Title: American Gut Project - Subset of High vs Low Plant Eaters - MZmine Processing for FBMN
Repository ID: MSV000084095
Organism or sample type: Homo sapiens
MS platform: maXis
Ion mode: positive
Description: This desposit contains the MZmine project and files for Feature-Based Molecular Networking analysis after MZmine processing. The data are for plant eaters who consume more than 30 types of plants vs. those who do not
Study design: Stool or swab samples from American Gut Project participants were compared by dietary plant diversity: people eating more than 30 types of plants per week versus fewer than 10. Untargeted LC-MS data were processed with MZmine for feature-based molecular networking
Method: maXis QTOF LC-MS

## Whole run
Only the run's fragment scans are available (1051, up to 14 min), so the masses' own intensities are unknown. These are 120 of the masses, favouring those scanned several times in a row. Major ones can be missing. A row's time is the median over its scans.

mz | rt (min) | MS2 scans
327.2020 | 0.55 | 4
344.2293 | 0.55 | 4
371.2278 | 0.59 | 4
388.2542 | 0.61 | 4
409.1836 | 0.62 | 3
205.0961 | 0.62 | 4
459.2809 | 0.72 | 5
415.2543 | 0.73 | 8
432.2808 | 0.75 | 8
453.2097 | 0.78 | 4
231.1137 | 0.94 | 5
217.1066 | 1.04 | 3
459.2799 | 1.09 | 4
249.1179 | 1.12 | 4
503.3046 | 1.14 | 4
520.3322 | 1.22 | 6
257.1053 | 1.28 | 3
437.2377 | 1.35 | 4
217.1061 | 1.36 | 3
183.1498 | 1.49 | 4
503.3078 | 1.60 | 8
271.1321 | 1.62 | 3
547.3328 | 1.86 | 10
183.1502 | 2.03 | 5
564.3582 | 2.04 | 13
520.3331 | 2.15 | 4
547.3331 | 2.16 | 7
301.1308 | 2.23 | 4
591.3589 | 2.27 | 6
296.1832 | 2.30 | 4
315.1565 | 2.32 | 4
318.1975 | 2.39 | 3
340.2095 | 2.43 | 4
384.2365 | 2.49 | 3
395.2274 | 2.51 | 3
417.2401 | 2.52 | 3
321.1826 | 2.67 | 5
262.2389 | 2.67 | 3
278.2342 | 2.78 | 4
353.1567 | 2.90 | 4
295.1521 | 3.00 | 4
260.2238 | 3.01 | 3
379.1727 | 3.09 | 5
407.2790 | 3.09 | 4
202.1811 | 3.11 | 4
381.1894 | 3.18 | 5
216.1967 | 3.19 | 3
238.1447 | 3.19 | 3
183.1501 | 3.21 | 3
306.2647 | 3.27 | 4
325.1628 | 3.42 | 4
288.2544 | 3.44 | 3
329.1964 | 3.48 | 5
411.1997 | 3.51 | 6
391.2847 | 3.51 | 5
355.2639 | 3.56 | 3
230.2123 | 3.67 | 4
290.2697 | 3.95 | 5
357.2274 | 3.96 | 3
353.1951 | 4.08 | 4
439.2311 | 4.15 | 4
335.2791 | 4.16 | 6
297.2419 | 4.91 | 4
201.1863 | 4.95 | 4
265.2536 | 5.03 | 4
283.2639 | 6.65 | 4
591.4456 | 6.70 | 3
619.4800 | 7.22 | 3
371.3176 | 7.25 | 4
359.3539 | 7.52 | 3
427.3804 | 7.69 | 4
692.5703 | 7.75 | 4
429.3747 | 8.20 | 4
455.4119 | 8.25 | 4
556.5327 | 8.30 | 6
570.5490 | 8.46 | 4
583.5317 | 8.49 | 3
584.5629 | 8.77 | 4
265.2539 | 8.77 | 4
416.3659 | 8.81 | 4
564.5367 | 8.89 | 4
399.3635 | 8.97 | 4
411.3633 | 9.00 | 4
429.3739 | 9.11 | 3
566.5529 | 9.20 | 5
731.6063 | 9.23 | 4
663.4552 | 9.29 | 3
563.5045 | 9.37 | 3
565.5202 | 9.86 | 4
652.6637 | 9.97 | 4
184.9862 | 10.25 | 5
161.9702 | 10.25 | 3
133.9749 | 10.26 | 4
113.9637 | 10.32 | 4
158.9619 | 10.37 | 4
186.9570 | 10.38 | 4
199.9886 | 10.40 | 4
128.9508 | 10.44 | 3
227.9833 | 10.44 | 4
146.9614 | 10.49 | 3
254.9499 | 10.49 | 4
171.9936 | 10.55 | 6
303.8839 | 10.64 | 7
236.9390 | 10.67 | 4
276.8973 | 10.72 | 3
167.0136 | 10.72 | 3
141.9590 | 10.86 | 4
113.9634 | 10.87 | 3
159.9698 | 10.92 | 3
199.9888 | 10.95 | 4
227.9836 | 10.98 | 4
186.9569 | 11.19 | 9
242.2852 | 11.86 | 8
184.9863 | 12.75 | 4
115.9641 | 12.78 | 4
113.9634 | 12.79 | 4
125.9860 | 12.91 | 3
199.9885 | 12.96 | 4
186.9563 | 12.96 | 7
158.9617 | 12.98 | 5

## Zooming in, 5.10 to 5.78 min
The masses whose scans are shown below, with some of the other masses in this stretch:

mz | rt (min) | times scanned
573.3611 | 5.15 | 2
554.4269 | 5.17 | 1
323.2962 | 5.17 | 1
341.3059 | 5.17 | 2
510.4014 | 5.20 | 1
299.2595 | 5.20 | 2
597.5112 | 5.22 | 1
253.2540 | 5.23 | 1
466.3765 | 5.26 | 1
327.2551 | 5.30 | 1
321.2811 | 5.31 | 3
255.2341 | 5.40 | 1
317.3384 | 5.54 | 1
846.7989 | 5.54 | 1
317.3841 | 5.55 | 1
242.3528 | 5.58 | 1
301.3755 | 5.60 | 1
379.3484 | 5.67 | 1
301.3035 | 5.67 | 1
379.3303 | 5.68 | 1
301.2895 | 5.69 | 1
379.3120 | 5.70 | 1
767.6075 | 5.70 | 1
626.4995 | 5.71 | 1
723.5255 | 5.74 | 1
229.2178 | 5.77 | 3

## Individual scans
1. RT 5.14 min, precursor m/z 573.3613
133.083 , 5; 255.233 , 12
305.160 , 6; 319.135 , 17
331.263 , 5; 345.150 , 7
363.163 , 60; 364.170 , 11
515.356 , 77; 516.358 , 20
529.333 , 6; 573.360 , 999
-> Ion C28H54NaO10+, likely [M+Na]+ of C28H54O10; structure open. Estimated probability 0.94.
Peak formulas, by exact mass:
  m/z 255.233 C16H31O2+
  m/z 305.160 C14H25O7+
  m/z 319.135 C12H24NaO8+
  m/z 331.263 C20H36NaO2+
  m/z 345.150 C14H26NaO8+
  m/z 573.360 precursor
Ranked candidates for C28H54O10 [M+Na]+:
  CCCCCCCCCCCCCC(=O)OCCOCCOCCOCCOCCOCCOCC(=O)O (in silico), p=22%
  not listed, p=78%

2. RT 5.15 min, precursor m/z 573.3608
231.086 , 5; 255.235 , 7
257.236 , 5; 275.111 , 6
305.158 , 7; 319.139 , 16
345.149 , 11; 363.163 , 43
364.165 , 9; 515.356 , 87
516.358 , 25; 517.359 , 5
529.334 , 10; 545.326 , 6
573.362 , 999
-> Ion C28H54NaO10+, likely [M+Na]+ of C28H54O10; structure open. Estimated probability 0.93.
Peak formulas, by exact mass:
  m/z 345.149 C14H26NaO8+
  m/z 545.326 C26H50NaO10+ (loss of C2H4)
  m/z 573.362 precursor
Ranked candidates for C28H54O10 [M+Na]+:
  CCCCCCCCCCCCCC(=O)OCCOCCOCCOCCOCCOCCOCC(=O)O (in silico), p=22%
  not listed, p=78%

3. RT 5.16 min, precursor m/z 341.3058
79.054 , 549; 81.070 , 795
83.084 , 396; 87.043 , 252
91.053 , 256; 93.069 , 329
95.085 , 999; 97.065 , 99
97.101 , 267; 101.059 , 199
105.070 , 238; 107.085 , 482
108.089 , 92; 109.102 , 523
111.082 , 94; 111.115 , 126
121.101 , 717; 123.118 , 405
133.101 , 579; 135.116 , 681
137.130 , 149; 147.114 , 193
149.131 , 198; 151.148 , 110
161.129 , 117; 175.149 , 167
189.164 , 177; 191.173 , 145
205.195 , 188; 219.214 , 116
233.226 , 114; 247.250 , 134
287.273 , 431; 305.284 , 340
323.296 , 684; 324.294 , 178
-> Ion C21H41O3+, likely [M+H]+ of C21H40O3; structure open. Estimated probability 0.96.
Peak formulas, by exact mass:
  m/z 79.054 C6H7+
  m/z 81.070 C6H9+
  m/z 83.084 C6H11+
  m/z 87.043 C4H7O2+
  m/z 91.053 C7H7+
  m/z 93.069 C7H9+
  m/z 95.085 C7H11+
  m/z 97.065 C6H9O+
  m/z 97.101 C7H13+
  m/z 101.059 C5H9O2+
  m/z 105.070 C8H9+
  m/z 107.085 C8H11+
  m/z 109.102 C8H13+
  m/z 111.082 C7H11O+
  m/z 121.101 C9H13+
  m/z 123.118 C9H15+
  m/z 133.101 C10H13+
  m/z 135.116 C10H15+
  m/z 149.131 C11H17+
  m/z 151.148 C11H19+
  m/z 175.149 C13H19+
  m/z 287.273 C21H35+ (loss of 3 H2O)
  m/z 305.284 C21H37O+ (loss of 2 H2O)
  m/z 323.296 C21H39O2+ (loss of H2O)
Ranked candidates for C21H40O3 [M+H]+:
  henicosa-12,15-diene-1,2,4-triol, CCCCCC=CCC=CCCCCCCCC(O)CC(O)CO, p=27%
  henicosa-12,15-diene-1,2,3-triol, CCCCCC=CCC=CCCCCCCCCC(O)C(O)CO, p=5%
  not listed, p=68%

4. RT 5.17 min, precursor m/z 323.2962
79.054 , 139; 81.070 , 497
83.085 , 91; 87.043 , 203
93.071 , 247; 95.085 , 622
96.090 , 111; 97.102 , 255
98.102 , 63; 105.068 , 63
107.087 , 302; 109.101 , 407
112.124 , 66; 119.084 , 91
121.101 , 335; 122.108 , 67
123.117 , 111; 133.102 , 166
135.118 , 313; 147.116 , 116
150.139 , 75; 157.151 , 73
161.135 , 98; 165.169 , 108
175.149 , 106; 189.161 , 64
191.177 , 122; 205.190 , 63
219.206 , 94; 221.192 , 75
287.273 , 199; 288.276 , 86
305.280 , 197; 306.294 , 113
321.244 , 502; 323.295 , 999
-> Comes out with scan 3, and together they fit one molecule, C21H40O3, as [M+H]+ there and [M+H-H2O]+ here. The ion is then C21H39O2+.
Peak formulas, by exact mass:
  m/z 79.054 C6H7+
  m/z 81.070 C6H9+
  m/z 83.085 C6H11+
  m/z 93.071 C7H9+
  m/z 95.085 C7H11+
  m/z 97.102 C7H13+
  m/z 107.087 C8H11+
  m/z 109.101 C8H13+
  m/z 119.084 C9H11+
  m/z 121.101 C9H13+
  m/z 123.117 C9H15+
  m/z 133.102 C10H13+
  m/z 135.118 C10H15+
  m/z 147.116 C11H15+
  m/z 175.149 C13H19+
  m/z 221.192 C15H25O+
  m/z 287.273 C21H35+ (loss of 2 H2O)
  m/z 323.295 precursor

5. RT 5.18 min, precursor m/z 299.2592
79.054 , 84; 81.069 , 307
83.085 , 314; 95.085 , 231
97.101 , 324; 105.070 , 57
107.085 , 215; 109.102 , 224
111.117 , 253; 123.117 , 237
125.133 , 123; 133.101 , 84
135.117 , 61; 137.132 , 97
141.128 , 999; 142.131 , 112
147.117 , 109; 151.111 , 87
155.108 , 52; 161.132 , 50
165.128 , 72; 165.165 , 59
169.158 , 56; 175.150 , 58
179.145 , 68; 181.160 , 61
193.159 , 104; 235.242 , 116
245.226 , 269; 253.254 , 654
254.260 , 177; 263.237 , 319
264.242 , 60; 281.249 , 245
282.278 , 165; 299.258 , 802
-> The ion is C18H35O3+. Estimated probability 1.00. Likely class: Fatty Acyls.
Peak formulas, by exact mass:
  m/z 79.054 C6H7+
  m/z 81.069 C6H9+
  m/z 83.085 C6H11+
  m/z 95.085 C7H11+
  m/z 97.101 C7H13+
  m/z 105.070 C8H9+
  m/z 107.085 C8H11+
  m/z 109.102 C8H13+
  m/z 111.117 C8H15+
  m/z 123.117 C9H15+
  m/z 125.133 C9H17+
  m/z 133.101 C10H13+
  m/z 135.117 C10H15+
  m/z 137.132 C10H17+
  m/z 141.128 C9H17O+
  m/z 147.117 C11H15+
  m/z 151.111 C10H15O+
  m/z 161.132 C12H17+
  m/z 165.165 C12H21+
  m/z 169.158 C11H21O+
  m/z 181.160 C12H21O+
  m/z 235.242 C17H31+ (loss of CH2O2 + H2O)
  m/z 245.226 C18H29+ (loss of 3 H2O)
  m/z 253.254 C17H33O+ (loss of CH2O2)
  m/z 263.237 C18H31O+ (loss of 2 H2O)
  m/z 281.249 C18H33O2+ (loss of H2O)
  m/z 299.258 precursor

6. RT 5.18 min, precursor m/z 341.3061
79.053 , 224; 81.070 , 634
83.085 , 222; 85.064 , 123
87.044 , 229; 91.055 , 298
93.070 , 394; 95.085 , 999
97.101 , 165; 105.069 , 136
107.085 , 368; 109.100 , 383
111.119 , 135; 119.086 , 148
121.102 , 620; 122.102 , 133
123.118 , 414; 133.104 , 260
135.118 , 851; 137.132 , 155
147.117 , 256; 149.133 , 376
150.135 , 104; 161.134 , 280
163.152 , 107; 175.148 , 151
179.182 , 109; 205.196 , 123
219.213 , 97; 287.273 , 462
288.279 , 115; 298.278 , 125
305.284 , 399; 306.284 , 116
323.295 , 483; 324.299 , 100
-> The ion is C21H41O3+. Estimated probability 0.99.
Peak formulas, by exact mass:
  m/z 79.053 C6H7+
  m/z 81.070 C6H9+
  m/z 83.085 C6H11+
  m/z 85.064 C5H9O+
  m/z 87.044 C4H7O2+
  m/z 91.055 C7H7+
  m/z 93.070 C7H9+
  m/z 95.085 C7H11+
  m/z 97.101 C7H13+
  m/z 105.069 C8H9+
  m/z 107.085 C8H11+
  m/z 109.100 C8H13+
  m/z 119.086 C9H11+
  m/z 121.102 C9H13+
  m/z 123.118 C9H15+
  m/z 135.118 C10H15+
  m/z 137.132 C10H17+
  m/z 147.117 C11H15+
  m/z 149.133 C11H17+
  m/z 161.134 C12H17+
  m/z 175.148 C13H19+
  m/z 287.273 C21H35+ (loss of 3 H2O)
  m/z 305.284 C21H37O+ (loss of 2 H2O)
  m/z 323.295 C21H39O2+ (loss of H2O)

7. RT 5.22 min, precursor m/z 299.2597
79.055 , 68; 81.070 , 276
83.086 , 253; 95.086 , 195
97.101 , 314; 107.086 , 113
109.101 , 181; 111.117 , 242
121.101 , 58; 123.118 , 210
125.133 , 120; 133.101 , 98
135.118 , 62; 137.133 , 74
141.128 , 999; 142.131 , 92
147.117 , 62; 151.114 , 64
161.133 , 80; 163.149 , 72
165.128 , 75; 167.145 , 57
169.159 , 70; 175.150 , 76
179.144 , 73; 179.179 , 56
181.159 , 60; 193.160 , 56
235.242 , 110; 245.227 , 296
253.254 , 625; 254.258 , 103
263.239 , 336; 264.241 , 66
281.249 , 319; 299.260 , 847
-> The ion is C18H35O3+. Estimated probability 1.00. Likely class: Fatty Acyls.
Peak formulas, by exact mass:
  m/z 79.055 C6H7+
  m/z 81.070 C6H9+
  m/z 83.086 C6H11+
  m/z 95.086 C7H11+
  m/z 97.101 C7H13+
  m/z 107.086 C8H11+
  m/z 109.101 C8H13+
  m/z 111.117 C8H15+
  m/z 121.101 C9H13+
  m/z 123.118 C9H15+
  m/z 125.133 C9H17+
  m/z 133.101 C10H13+
  m/z 135.118 C10H15+
  m/z 137.133 C10H17+
  m/z 141.128 C9H17O+
  m/z 147.117 C11H15+
  m/z 161.133 C12H17+
  m/z 163.149 C12H19+
  m/z 167.145 C11H19O+
  m/z 169.159 C11H21O+
  m/z 179.179 C13H23+
  m/z 181.159 C12H21O+
  m/z 235.242 C17H31+ (loss of CH2O2 + H2O)
  m/z 245.227 C18H29+ (loss of 3 H2O)
  m/z 253.254 C17H33O+ (loss of CH2O2)
  m/z 263.239 C18H31O+ (loss of 2 H2O)
  m/z 281.249 C18H33O2+ (loss of H2O)
  m/z 299.260 precursor

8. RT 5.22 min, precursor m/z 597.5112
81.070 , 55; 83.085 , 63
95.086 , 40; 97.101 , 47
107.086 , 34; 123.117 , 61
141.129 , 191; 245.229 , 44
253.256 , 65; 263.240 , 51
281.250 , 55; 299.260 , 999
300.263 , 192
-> The ion is C36H69O6+. Estimated probability 1.00. Likely class: Fatty Acyls.
Peak formulas, by exact mass:
  m/z 81.070 C6H9+
  m/z 83.085 C6H11+
  m/z 95.086 C7H11+
  m/z 97.101 C7H13+
  m/z 123.117 C9H15+
  m/z 141.129 C9H17O+
  m/z 281.250 C18H33O2+
  m/z 299.260 C18H35O3+

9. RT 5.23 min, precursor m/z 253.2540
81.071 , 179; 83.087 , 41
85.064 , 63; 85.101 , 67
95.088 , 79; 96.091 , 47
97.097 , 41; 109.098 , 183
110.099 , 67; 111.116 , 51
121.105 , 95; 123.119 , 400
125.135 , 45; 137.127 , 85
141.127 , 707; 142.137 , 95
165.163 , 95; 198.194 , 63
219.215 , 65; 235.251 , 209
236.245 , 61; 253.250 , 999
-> By mass alone: 85.101 C6H13+, 83.087 C6H11+, 81.071 C6H9+.

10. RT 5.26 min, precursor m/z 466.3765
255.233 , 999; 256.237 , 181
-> [M+NH4]+ of C24H48O7; a weak lead is CCCCCCCCCCCCCC(=O)OCCOCCOCCOCCOCCO or something close to it. Estimated probability 0.67. Likely class: Fatty Acyls.
Peak formulas, by exact mass:
  m/z 255.233 C16H31O2+

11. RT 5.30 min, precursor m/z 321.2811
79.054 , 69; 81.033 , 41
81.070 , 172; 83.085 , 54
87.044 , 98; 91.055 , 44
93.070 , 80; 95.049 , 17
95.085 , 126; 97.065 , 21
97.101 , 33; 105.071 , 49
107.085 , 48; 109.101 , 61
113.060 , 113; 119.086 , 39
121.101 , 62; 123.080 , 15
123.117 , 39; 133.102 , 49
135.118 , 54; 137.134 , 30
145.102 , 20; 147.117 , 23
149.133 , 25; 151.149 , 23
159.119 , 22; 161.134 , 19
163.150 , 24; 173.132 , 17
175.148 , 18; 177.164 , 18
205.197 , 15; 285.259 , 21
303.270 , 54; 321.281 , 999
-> The ion is C21H37O2+. Estimated probability 1.00.
Peak formulas, by exact mass:
  m/z 79.054 C6H7+
  m/z 81.033 C5H5O+
  m/z 81.070 C6H9+
  m/z 83.085 C6H11+
  m/z 87.044 C4H7O2+
  m/z 91.055 C7H7+
  m/z 93.070 C7H9+
  m/z 95.049 C6H7O+
  m/z 95.085 C7H11+
  m/z 97.065 C6H9O+
  m/z 97.101 C7H13+
  m/z 105.071 C8H9+
  m/z 107.085 C8H11+
  m/z 109.101 C8H13+
  m/z 113.060 C6H9O2+
  m/z 119.086 C9H11+
  m/z 121.101 C9H13+
  m/z 123.080 C8H11O+
  m/z 123.117 C9H15+
  m/z 133.102 C10H13+
  m/z 135.118 C10H15+
  m/z 137.134 C10H17+
  m/z 145.102 C11H13+
  m/z 147.117 C11H15+
  m/z 149.133 C11H17+
  m/z 151.149 C11H19+
  m/z 161.134 C12H17+
  m/z 163.150 C12H19+
  m/z 173.132 C13H17+
  m/z 175.148 C13H19+
  m/z 177.164 C13H21+
  m/z 205.197 C15H25+
  m/z 285.259 C21H33+ (loss of 2 H2O)
  m/z 303.270 C21H35O+ (loss of H2O)
  m/z 321.281 precursor

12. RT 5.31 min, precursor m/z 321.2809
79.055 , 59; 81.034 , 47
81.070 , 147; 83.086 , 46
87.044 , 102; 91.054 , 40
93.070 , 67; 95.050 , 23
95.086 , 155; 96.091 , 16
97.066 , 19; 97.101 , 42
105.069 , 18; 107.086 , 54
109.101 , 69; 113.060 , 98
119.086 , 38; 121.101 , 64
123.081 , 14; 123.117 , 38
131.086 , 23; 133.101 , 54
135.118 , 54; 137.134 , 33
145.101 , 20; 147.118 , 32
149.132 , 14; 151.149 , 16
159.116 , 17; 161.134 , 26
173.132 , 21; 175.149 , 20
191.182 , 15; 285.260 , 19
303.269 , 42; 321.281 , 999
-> The ion is C21H37O2+. Estimated probability 1.00.
Peak formulas, by exact mass:
  m/z 79.055 C6H7+
  m/z 81.034 C5H5O+
  m/z 81.070 C6H9+
  m/z 83.086 C6H11+
  m/z 87.044 C4H7O2+
  m/z 91.054 C7H7+
  m/z 93.070 C7H9+
  m/z 95.050 C6H7O+
  m/z 95.086 C7H11+
  m/z 97.066 C6H9O+
  m/z 97.101 C7H13+
  m/z 105.069 C8H9+
  m/z 107.086 C8H11+
  m/z 109.101 C8H13+
  m/z 113.060 C6H9O2+
  m/z 119.086 C9H11+
  m/z 121.101 C9H13+
  m/z 123.081 C8H11O+
  m/z 123.117 C9H15+
  m/z 131.086 C10H11+
  m/z 133.101 C10H13+
  m/z 135.118 C10H15+
  m/z 145.101 C11H13+
  m/z 147.118 C11H15+
  m/z 149.132 C11H17+
  m/z 151.149 C11H19+
  m/z 159.116 C12H15+
  m/z 161.134 C12H17+
  m/z 173.132 C13H17+
  m/z 175.149 C13H19+
  m/z 285.260 C21H33+ (loss of 2 H2O)
  m/z 303.269 C21H35O+ (loss of H2O)
  m/z 321.281 precursor

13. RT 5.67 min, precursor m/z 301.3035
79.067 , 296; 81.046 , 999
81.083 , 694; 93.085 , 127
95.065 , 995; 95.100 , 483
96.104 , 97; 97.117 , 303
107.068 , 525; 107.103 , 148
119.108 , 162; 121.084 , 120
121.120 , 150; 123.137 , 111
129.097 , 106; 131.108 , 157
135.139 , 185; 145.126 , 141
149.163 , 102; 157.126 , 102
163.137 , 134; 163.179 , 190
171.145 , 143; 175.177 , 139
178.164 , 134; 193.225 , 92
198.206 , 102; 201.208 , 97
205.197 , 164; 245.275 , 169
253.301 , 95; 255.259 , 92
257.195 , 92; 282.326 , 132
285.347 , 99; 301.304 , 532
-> Unassigned.

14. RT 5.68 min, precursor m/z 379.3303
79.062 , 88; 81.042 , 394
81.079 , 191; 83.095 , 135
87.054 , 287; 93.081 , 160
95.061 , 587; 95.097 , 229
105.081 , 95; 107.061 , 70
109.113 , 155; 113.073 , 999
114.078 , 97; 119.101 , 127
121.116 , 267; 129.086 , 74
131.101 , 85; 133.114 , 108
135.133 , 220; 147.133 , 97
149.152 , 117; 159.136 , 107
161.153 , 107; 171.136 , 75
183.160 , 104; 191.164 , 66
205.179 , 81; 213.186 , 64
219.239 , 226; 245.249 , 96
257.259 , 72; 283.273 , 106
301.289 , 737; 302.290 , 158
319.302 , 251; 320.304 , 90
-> By mass alone: 161.153 C9H21O2+, 95.061 C5H7N2+, 87.054 C3H7N2O+.

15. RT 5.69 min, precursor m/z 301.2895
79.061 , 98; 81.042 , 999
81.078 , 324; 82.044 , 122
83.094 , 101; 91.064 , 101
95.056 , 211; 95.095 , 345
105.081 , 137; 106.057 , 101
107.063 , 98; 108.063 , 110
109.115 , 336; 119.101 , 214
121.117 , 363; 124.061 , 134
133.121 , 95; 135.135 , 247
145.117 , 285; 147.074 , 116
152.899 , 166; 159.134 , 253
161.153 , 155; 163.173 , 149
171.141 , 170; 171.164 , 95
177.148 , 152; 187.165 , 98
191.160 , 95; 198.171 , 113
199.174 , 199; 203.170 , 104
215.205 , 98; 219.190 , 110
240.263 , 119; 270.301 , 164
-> No annotation.

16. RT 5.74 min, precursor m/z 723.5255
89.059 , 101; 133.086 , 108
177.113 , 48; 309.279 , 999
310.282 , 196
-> The ion is C38H75O12+. Estimated probability 0.97.
Peak formulas, by exact mass:
  m/z 89.059 C4H9O2+
  m/z 133.086 C6H13O3+
  m/z 177.113 C8H17O4+
  m/z 309.279 C20H37O2+

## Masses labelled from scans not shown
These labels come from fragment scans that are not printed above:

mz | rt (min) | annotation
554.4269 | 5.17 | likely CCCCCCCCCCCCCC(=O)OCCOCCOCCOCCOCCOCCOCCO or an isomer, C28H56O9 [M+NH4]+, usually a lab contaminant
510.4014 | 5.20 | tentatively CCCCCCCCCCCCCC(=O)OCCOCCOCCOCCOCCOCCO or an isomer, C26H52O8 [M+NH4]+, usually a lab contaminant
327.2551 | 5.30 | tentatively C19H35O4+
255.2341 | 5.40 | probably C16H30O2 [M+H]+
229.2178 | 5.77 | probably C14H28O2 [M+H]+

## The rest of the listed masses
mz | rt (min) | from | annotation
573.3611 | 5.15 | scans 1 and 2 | probably C28H54O10 [M+Na]+
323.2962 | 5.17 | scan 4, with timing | probably [M+H-H2O]+ of the molecule that gives 341.3059 (C21H40O3)
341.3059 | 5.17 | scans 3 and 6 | probably C21H40O3 [M+H]+
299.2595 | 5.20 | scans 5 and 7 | C18H35O3+
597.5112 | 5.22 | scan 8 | C36H69O6+
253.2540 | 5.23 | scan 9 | unknown
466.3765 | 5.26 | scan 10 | tentatively CCCCCCCCCCCCCC(=O)OCCOCCOCCOCCOCCO or an isomer, C24H48O7 [M+NH4]+, usually a lab contaminant
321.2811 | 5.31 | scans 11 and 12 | C21H37O2+
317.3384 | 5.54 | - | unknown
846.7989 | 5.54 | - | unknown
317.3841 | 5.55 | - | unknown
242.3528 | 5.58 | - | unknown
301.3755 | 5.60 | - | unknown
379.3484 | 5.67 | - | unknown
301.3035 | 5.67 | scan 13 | unknown
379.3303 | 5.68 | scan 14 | unknown
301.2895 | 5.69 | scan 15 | unknown
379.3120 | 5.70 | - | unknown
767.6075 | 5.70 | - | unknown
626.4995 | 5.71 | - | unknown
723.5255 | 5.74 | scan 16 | C38H75O12+

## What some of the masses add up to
- At 5.17 min, 2 masses probably come from one molecule, C21H40O3: 341.3059 [M+H]+ and 323.2962 [M+H-H2O]+.